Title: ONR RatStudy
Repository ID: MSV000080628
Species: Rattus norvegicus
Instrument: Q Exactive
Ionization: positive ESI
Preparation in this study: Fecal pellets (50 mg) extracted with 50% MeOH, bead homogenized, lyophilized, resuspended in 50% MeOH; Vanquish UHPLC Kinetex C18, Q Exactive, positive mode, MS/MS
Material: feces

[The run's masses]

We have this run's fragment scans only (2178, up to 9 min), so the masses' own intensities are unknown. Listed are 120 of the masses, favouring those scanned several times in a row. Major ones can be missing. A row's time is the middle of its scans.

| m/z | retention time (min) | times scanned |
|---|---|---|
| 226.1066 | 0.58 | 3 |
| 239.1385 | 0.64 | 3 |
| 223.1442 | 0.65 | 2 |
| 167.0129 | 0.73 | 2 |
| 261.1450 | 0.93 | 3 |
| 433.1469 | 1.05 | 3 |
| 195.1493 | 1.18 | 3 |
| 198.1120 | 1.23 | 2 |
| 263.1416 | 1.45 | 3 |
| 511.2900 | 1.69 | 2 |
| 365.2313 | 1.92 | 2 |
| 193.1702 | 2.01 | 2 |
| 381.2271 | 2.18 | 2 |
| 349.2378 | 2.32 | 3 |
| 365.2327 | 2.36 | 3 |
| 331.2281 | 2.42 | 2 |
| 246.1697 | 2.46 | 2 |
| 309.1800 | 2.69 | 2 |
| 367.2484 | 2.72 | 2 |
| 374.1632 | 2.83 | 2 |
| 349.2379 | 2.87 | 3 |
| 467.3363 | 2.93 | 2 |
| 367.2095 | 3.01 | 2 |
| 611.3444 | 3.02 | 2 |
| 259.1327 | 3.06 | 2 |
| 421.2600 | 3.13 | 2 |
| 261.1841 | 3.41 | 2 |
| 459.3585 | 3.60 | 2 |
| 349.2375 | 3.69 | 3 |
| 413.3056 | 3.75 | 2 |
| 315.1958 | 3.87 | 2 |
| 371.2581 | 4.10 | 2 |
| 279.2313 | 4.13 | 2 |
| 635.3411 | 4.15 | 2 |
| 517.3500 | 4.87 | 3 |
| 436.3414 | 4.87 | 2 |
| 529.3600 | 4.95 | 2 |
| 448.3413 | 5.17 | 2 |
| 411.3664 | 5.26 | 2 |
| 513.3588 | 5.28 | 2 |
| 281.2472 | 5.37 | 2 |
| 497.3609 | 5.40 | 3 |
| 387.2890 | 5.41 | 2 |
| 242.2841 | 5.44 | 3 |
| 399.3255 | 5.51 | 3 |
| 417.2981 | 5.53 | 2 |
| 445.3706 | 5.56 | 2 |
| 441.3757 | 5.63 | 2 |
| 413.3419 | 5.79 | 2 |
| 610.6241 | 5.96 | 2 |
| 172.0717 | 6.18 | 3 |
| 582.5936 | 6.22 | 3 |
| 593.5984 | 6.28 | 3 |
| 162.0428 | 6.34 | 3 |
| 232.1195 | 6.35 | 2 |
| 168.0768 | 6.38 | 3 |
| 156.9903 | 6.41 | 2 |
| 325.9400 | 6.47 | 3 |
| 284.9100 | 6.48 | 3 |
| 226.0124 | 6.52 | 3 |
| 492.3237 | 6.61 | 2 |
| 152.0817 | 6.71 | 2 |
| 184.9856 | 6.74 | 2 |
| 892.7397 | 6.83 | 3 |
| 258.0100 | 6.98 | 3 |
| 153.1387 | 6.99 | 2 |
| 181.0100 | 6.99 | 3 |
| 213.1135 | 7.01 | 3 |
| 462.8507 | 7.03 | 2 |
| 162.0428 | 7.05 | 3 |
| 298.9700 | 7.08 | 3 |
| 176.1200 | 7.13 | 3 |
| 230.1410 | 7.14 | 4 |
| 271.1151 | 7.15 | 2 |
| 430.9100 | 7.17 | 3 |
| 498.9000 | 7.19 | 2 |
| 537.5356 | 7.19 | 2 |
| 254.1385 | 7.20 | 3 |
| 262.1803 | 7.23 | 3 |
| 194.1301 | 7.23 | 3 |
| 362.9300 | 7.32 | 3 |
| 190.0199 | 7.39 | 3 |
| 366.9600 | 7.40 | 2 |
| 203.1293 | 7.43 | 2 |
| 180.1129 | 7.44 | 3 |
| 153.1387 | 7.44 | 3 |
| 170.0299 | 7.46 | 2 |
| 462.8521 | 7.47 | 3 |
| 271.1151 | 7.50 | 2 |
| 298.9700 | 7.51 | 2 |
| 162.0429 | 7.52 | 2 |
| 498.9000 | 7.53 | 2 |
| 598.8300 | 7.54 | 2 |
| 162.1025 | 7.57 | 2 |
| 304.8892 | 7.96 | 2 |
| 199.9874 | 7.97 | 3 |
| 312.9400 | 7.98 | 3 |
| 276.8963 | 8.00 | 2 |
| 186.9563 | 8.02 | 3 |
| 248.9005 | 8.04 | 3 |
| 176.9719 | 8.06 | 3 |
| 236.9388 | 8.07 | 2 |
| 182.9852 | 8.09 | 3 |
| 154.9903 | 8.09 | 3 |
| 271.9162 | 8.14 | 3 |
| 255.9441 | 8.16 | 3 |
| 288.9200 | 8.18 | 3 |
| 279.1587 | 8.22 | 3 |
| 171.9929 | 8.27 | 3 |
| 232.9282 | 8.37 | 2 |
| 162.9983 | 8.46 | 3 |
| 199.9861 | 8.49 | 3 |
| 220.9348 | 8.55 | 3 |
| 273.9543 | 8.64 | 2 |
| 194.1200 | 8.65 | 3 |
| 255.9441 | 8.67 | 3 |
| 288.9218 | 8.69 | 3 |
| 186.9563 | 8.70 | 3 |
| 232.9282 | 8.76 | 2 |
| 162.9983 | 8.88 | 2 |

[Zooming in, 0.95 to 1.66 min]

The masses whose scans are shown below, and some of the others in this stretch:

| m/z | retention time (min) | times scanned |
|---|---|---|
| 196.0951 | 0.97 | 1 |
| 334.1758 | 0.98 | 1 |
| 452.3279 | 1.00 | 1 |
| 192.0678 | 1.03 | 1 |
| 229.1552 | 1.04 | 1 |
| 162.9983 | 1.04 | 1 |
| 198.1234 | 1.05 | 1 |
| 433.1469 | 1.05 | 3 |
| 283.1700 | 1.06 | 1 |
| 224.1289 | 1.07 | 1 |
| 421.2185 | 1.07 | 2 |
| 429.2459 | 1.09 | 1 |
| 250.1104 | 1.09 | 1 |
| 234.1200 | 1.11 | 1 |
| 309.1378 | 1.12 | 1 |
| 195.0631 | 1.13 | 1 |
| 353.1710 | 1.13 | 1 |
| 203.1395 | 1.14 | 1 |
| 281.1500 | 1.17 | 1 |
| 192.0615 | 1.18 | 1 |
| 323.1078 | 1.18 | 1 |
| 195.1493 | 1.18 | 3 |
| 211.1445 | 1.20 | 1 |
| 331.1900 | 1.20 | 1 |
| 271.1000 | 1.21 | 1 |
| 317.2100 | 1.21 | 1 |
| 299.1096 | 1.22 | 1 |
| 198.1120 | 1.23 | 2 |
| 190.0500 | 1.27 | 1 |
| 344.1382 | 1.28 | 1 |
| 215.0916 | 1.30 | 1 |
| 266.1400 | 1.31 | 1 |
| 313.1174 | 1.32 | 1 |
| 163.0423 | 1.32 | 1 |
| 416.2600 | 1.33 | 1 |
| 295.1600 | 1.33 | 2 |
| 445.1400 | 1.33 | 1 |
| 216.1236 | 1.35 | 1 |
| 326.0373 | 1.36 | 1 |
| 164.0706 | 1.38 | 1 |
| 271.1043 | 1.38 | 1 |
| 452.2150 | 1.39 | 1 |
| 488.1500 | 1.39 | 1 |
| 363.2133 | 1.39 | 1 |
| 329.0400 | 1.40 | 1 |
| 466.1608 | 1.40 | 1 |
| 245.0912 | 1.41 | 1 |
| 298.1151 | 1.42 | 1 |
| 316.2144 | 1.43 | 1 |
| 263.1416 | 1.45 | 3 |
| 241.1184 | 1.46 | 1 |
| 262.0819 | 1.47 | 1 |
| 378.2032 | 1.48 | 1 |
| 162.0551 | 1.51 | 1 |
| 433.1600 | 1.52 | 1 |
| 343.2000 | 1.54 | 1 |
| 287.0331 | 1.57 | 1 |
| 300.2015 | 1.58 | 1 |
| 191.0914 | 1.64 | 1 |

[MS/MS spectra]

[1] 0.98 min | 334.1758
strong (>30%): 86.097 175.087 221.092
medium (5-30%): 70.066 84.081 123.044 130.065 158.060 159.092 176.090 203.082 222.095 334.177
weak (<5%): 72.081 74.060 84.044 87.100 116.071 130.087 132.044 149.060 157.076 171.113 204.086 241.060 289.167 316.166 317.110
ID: Ion C17H24N3O4+, likely [M+H]+ of C17H23N3O4; structure open.
Structure candidates for C17H23N3O4 [M+H]+, most likely first: CC(C)CC(N)C(=O)NC(CC1C(=O)Nc2ccccc21)C(=O)O (in silico), p=0.11; other, p=0.89
Assigned peaks: m/z 334.177 precursor; m/z 221.092 C11H13N2O3+; m/z 203.082 C11H11N2O2+; m/z 175.087 C10H11N2O+; m/z 159.092 C10H11N2+; m/z 158.060 C10H8NO+; m/z 130.087 C6H12NO2+; m/z 130.065 C9H8N+; m/z 123.044 C7H7O2+; m/z 86.097 C5H12N+; m/z 84.081 C5H10N+; m/z 72.081 C4H10N+; m/z 70.066 C4H8N+

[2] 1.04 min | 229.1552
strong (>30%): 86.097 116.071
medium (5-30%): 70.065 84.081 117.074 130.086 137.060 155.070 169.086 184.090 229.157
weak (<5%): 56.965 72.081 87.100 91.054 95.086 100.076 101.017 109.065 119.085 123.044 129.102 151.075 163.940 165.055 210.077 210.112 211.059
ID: Ion C11H21N2O3+, likely [M+H]+ of C11H20N2O3; structure open. Likely class: Carboxylic acids and derivatives.
Structure candidates for C11H20N2O3 [M+H]+, most likely first: H-Ile-Pro-OH, CCC(C)C(N)C(=O)N1CCCC1C(=O)O, p=0.17; Leucylproline, CC(C)CC(N)C(=O)N1CCCC1C(=O)O, p=0.14; other, p=0.69
Assigned peaks: m/z 229.157 precursor; m/z 169.086 C9H13O3+; m/z 155.070 C8H11O3+; m/z 137.060 C8H9O2+; m/z 130.086 C6H12NO2+; m/z 116.071 C5H10NO2+; m/z 86.097 C5H12N+; m/z 84.081 C5H10N+; m/z 70.065 C4H8N+

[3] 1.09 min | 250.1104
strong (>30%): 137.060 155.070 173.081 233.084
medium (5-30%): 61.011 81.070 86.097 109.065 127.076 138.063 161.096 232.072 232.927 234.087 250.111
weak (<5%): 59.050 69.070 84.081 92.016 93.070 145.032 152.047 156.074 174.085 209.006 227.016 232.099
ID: Ion C10H20NO4S+, likely [M+NH4]+ of C10H16O4S; structure open.
Assigned peaks: m/z 250.111 precursor; m/z 233.084 C10H17O4S+; m/z 173.081 C8H13O4+; m/z 155.070 C8H11O3+; m/z 137.060 C8H9O2+; m/z 127.076 C7H11O2+; m/z 109.065 C7H9O+; m/z 81.070 C6H9+; m/z 61.011 C2H5S+; m/z 59.050 C3H7O+

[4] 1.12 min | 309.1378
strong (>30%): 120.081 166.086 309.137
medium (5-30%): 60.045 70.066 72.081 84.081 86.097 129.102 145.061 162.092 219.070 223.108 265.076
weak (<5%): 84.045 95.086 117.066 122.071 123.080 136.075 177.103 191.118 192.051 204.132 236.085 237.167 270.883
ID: By mass alone: 120.081 C8H10N+, 117.066 C4H9N2O2+, 95.086 C7H11+, 86.097 C5H12N+, 84.081 C5H10N+, 84.045 C4H6NO+, 72.081 C4H10N+, 70.066 C4H8N+, 60.045 C2H6NO+. Often a marker: 120.081 (phenylalanine immonium), 86.097 (leucine or isoleucine immonium), 84.081 (lysine or pipecolate immonium); isomers are possible. Ranked ion formulas (unconfirmed): C14H21N4O2S+ 0.09.

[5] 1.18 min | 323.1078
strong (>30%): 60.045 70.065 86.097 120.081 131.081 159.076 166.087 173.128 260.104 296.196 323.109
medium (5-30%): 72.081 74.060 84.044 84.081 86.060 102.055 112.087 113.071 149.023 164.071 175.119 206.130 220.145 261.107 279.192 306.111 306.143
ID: By mass alone: 159.076 C6H11N2O3+, 131.081 C5H11N2O2+, 120.081 C8H10N+, 113.071 C5H9N2O+, 102.055 C4H8NO2+, 86.097 C5H12N+, 86.060 C4H8NO+, 84.081 C5H10N+, 84.044 C4H6NO+, 74.060 C3H8NO+, 72.081 C4H10N+, 70.065 C4H8N+, 60.045 C2H6NO+. Often a marker: 120.081 (phenylalanine immonium), 86.097 (leucine or isoleucine immonium), 84.081 (lysine or pipecolate immonium); isomers are possible. Ranked ion formulas (unconfirmed): C11H19N2O9+ 0.25.

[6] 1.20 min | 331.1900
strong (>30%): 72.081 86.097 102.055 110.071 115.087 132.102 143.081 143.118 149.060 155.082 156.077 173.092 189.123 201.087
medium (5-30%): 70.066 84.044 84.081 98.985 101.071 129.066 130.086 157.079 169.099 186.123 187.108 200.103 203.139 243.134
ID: By mass alone: 143.081 C6H11N2O2+, 115.087 C5H11N2O+, 102.055 C4H8NO2+, 101.071 C4H9N2O+, 86.097 C5H12N+, 84.081 C5H10N+, 84.044 C4H6NO+, 72.081 C4H10N+, 70.066 C4H8N+. Often a marker: 86.097 (leucine or isoleucine immonium), 84.081 (lysine or pipecolate immonium), 70.066 (proline immonium); isomers are possible.

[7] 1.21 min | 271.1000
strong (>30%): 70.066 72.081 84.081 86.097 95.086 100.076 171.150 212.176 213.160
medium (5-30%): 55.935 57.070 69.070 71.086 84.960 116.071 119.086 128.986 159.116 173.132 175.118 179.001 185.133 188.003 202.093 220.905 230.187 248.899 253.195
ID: By mass alone: 173.132 C13H17+, 159.116 C12H15+, 119.086 C9H11+, 116.071 C5H10NO2+, 95.086 C7H11+, 71.086 C5H11+, 70.066 C4H8N+, 69.070 C5H9+, 57.070 C4H9+. Often a marker: 70.066 (proline immonium); isomers are possible.

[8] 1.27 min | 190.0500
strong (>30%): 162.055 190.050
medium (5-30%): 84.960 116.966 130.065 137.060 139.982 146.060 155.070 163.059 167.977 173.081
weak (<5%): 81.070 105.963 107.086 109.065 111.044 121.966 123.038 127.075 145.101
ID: Ion C10H8NO3+, likely [M+H]+ of C10H7NO3; structure open.
Structure candidates for C10H7NO3 [M+H]+, most likely first: Kynurenic acid, O=C(O)c1cc(=O)c2ccccc2[nH]1, p=0.40; 8-hydroxy-2-quinolinecarboxylic acid, O=C(O)c1ccc2cccc(O)c2n1, p=0.06; other, p=0.54
Assigned peaks: m/z 190.050 precursor; m/z 162.055 C9H8NO2+; m/z 146.060 C9H8NO+

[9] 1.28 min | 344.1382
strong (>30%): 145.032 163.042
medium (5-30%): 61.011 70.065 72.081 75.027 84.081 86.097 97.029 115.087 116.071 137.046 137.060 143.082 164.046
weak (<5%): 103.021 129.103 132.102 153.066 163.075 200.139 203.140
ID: By mass alone: 116.071 C5H10NO2+, 115.087 C5H11N2O+, 86.097 C5H12N+, 84.081 C5H10N+, 72.081 C4H10N+, 70.065 C4H8N+.

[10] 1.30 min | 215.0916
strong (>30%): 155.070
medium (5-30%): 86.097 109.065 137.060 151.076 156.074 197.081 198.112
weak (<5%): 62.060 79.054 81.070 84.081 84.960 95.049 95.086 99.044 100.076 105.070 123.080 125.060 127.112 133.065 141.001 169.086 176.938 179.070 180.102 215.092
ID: Ion C10H15O5+, likely [M+H]+ of C10H14O5; structure open.
Assigned peaks: m/z 215.092 precursor; m/z 197.081 C10H13O4+; m/z 179.070 C10H11O3+; m/z 169.086 C9H13O3+; m/z 155.070 C8H11O3+; m/z 151.076 C9H11O2+; m/z 137.060 C8H9O2+; m/z 109.065 C7H9O+; m/z 81.070 C6H9+

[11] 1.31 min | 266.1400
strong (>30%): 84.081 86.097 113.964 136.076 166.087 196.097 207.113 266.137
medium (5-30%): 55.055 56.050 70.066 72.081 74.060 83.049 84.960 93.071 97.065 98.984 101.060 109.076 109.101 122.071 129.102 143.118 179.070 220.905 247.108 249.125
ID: Ion formula probably C14H20NO4+. This scan alone may not settle the call.
Assigned peaks: m/z 266.137 precursor; m/z 196.097 C10H14NO3+; m/z 179.070 C10H11O3+; m/z 166.087 C9H12NO2+; m/z 136.076 C8H10NO+; m/z 109.101 C8H13+; m/z 101.060 C5H9O2+; m/z 97.065 C6H9O+; m/z 93.071 C7H9+; m/z 86.097 C5H12N+; m/z 84.081 C5H10N+; m/z 83.049 C5H7O+; m/z 74.060 C3H8NO+; m/z 72.081 C4H10N+; m/z 70.066 C4H8N+; m/z 56.050 C3H6N+; m/z 55.055 C4H7+

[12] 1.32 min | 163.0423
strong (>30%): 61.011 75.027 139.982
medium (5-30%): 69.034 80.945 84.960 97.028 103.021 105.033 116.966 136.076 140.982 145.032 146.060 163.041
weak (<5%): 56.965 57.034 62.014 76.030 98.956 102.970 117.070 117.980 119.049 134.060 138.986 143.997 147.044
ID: Tentatively 5-methylsulfanyl-3-oxopentanoic acid, CSCCC(=O)CC(=O)O (C6H10O3S, [M+H]+).
Structure candidates for C6H10O3S [M+H]+, most likely first: 5-methylsulfanyl-3-oxopentanoic acid, CSCCC(=O)CC(=O)O, p=0.53; other, p=0.47
Assigned peaks: m/z 163.041 precursor; m/z 145.032 C6H9O2S+; m/z 103.021 C4H7OS+; m/z 97.028 C5H5O2+; m/z 75.027 C3H7S+; m/z 69.034 C4H5O+; m/z 61.011 C2H5S+

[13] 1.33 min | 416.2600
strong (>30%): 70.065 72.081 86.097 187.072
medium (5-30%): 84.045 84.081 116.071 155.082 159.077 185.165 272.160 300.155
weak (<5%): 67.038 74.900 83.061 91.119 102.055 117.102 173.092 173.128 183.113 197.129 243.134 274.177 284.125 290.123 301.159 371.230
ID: By mass alone: 116.071 C5H10NO2+, 86.097 C5H12N+, 84.081 C5H10N+, 84.045 C4H6NO+, 72.081 C4H10N+, 70.065 C4H8N+. Often a marker: 86.097 (leucine or isoleucine immonium), 70.065 (proline immonium); isomers are possible.

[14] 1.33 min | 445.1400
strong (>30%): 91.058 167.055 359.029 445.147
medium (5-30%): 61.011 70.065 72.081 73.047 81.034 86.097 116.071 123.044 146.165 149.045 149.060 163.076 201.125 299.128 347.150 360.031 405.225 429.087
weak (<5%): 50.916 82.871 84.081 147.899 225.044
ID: By mass alone: 146.165 C7H20N3+, 116.071 C5H10NO2+, 86.097 C5H12N+, 72.081 C4H10N+, 70.065 C4H8N+. Often a marker: 86.097 (leucine or isoleucine immonium); isomers are possible.

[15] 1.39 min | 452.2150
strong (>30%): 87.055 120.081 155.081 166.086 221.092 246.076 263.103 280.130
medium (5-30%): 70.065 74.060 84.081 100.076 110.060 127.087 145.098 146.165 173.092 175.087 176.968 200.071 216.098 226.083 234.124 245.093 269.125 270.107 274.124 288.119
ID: By mass alone: 146.165 C7H20N3+, 120.081 C8H10N+, 87.055 C3H7N2O+, 84.081 C5H10N+, 74.060 C3H8NO+, 70.065 C4H8N+. Often a marker: 120.081 (phenylalanine immonium), 84.081 (lysine or pipecolate immonium); isomers are possible.

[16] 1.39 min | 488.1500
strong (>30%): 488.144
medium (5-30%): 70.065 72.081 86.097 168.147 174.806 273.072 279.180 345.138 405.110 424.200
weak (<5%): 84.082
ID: By mass alone: 86.097 C5H12N+, 84.082 C5H10N+, 72.081 C4H10N+, 70.065 C4H8N+. Often a marker: 86.097 (leucine or isoleucine immonium), 84.082 (lysine or pipecolate immonium), 70.065 (proline immonium); isomers are possible.

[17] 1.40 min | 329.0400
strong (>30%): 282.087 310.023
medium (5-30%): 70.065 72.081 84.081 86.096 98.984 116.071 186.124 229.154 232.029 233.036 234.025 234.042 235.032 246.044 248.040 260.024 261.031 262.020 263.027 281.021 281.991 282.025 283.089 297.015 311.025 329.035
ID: Precursor loses CH4O to 297.015. By mass alone: 116.071 C5H10NO2+, 86.096 C5H12N+, 84.081 C5H10N+, 72.081 C4H10N+, 70.065 C4H8N+. Often a marker: 70.065 (proline immonium); isomers are possible.

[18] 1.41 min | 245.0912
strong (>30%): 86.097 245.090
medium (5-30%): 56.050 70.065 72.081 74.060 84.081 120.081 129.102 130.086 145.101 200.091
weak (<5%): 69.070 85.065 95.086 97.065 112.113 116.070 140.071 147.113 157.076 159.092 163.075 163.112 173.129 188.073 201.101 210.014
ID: By mass alone: 159.092 C10H11N2+, 145.101 C11H13+, 120.081 C8H10N+, 116.070 C5H10NO2+, 95.086 C7H11+, 86.097 C5H12N+, 84.081 C5H10N+, 74.060 C3H8NO+, 72.081 C4H10N+, 70.065 C4H8N+, 69.070 C5H9+, 56.050 C3H6N+. Often a marker: 120.081 (phenylalanine immonium), 86.097 (leucine or isoleucine immonium), 84.081 (lysine or pipecolate immonium); isomers are possible. Ranked ion formulas (unconfirmed): C13H13N2O3+ 0.27.

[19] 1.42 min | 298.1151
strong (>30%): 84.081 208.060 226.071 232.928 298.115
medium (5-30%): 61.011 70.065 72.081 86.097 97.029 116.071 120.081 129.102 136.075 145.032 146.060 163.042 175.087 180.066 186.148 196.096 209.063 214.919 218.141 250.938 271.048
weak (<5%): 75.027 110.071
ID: By mass alone: 120.081 C8H10N+, 116.071 C5H10NO2+, 86.097 C5H12N+, 84.081 C5H10N+, 72.081 C4H10N+, 70.065 C4H8N+. Often a marker: 86.097 (leucine or isoleucine immonium), 84.081 (lysine or pipecolate immonium), 70.065 (proline immonium); isomers are possible.

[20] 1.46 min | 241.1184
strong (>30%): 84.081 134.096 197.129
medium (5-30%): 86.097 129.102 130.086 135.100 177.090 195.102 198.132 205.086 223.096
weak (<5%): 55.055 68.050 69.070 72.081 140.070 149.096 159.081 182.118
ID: Ion C11H17N2O4+, likely [M+H]+ of C11H16N2O4; structure open. Likely class: Carboxylic acids and derivatives.
Structure candidates for C11H16N2O4 [M+H]+, most likely first: NC(CCCCn1cccc1C(=O)O)C(=O)O (in silico), p=0.12; other, p=0.88
Assigned peaks: m/z 197.129 C10H17N2O2+; m/z 182.118 C10H16NO2+; m/z 134.096 C9H12N+; m/z 130.086 C6H12NO2+; m/z 129.102 C6H13N2O+; m/z 86.097 C5H12N+; m/z 84.081 C5H10N+

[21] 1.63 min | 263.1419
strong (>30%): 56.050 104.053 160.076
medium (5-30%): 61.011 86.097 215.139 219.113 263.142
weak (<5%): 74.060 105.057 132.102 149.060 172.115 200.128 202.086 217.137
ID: Ion C11H23N2O3S+, likely [M+H]+ of C11H22N2O3S; structure open. Likely class: Carboxylic acids and derivatives.
Assigned peaks: m/z 263.142 precursor; m/z 215.139 C10H19N2O3+; m/z 132.102 C6H14NO2+; m/z 104.053 C4H10NS+; m/z 86.097 C5H12N+; m/z 74.060 C3H8NO+; m/z 61.011 C2H5S+; m/z 56.050 C3H6N+

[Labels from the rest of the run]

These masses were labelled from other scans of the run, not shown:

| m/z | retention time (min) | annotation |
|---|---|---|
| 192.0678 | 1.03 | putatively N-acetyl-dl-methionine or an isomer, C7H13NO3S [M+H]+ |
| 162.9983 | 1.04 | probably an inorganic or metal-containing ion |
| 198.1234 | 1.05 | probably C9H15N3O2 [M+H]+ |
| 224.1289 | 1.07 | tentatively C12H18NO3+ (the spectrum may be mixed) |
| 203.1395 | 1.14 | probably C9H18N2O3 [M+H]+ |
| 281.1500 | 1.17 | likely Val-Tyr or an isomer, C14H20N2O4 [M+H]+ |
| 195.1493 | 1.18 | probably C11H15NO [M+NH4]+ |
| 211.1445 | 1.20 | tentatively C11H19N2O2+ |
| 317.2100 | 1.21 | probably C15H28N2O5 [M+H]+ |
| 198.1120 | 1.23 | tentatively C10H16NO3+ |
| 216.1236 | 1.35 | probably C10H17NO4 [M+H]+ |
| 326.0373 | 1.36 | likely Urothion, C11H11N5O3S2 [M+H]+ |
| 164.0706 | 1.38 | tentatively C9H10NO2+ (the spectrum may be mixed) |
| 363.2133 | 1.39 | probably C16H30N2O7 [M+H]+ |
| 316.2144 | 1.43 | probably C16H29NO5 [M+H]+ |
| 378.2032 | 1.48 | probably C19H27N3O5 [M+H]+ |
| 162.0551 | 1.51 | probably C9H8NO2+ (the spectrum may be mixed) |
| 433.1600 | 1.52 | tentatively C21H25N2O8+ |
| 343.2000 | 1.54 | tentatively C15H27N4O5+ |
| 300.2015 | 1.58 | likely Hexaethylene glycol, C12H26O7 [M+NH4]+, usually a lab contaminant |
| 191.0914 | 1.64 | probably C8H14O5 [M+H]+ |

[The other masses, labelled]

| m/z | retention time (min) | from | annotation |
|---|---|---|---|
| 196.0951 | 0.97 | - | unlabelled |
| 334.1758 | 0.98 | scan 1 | probably C17H23N3O4 [M+H]+ |
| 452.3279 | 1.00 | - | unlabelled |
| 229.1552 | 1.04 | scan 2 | probably C11H20N2O3 [M+H]+ |
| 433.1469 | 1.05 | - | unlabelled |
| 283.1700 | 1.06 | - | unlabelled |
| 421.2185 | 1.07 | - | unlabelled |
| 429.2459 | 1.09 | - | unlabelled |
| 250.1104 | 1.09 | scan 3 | probably C10H16O4S [M+NH4]+ |
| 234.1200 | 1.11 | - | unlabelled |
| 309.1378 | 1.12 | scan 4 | unlabelled |
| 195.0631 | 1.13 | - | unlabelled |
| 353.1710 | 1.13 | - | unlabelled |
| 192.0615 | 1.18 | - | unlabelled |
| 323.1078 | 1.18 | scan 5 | unlabelled |
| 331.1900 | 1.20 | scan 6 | unlabelled |
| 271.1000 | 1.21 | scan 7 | unlabelled |
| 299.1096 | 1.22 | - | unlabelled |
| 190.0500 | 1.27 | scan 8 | probably C10H7NO3 [M+H]+ |
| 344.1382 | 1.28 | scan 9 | unlabelled |
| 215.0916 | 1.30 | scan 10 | probably C10H14O5 [M+H]+ |
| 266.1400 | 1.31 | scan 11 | tentatively C14H20NO4+ |
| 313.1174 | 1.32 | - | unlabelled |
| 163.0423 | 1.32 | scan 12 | tentatively 5-methylsulfanyl-3-oxopentanoic acid, C6H10O3S [M+H]+ |
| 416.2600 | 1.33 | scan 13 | unlabelled |
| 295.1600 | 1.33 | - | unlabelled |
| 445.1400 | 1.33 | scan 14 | unlabelled |
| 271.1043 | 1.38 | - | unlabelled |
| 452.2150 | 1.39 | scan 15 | unlabelled |
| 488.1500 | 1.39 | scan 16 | unlabelled |
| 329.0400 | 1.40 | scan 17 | unlabelled |
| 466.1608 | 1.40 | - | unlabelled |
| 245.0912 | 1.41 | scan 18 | unlabelled |
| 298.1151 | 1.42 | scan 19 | unlabelled |
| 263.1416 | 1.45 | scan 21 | probably C11H22N2O3S [M+H]+ |
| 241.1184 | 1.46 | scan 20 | probably C11H16N2O4 [M+H]+ |
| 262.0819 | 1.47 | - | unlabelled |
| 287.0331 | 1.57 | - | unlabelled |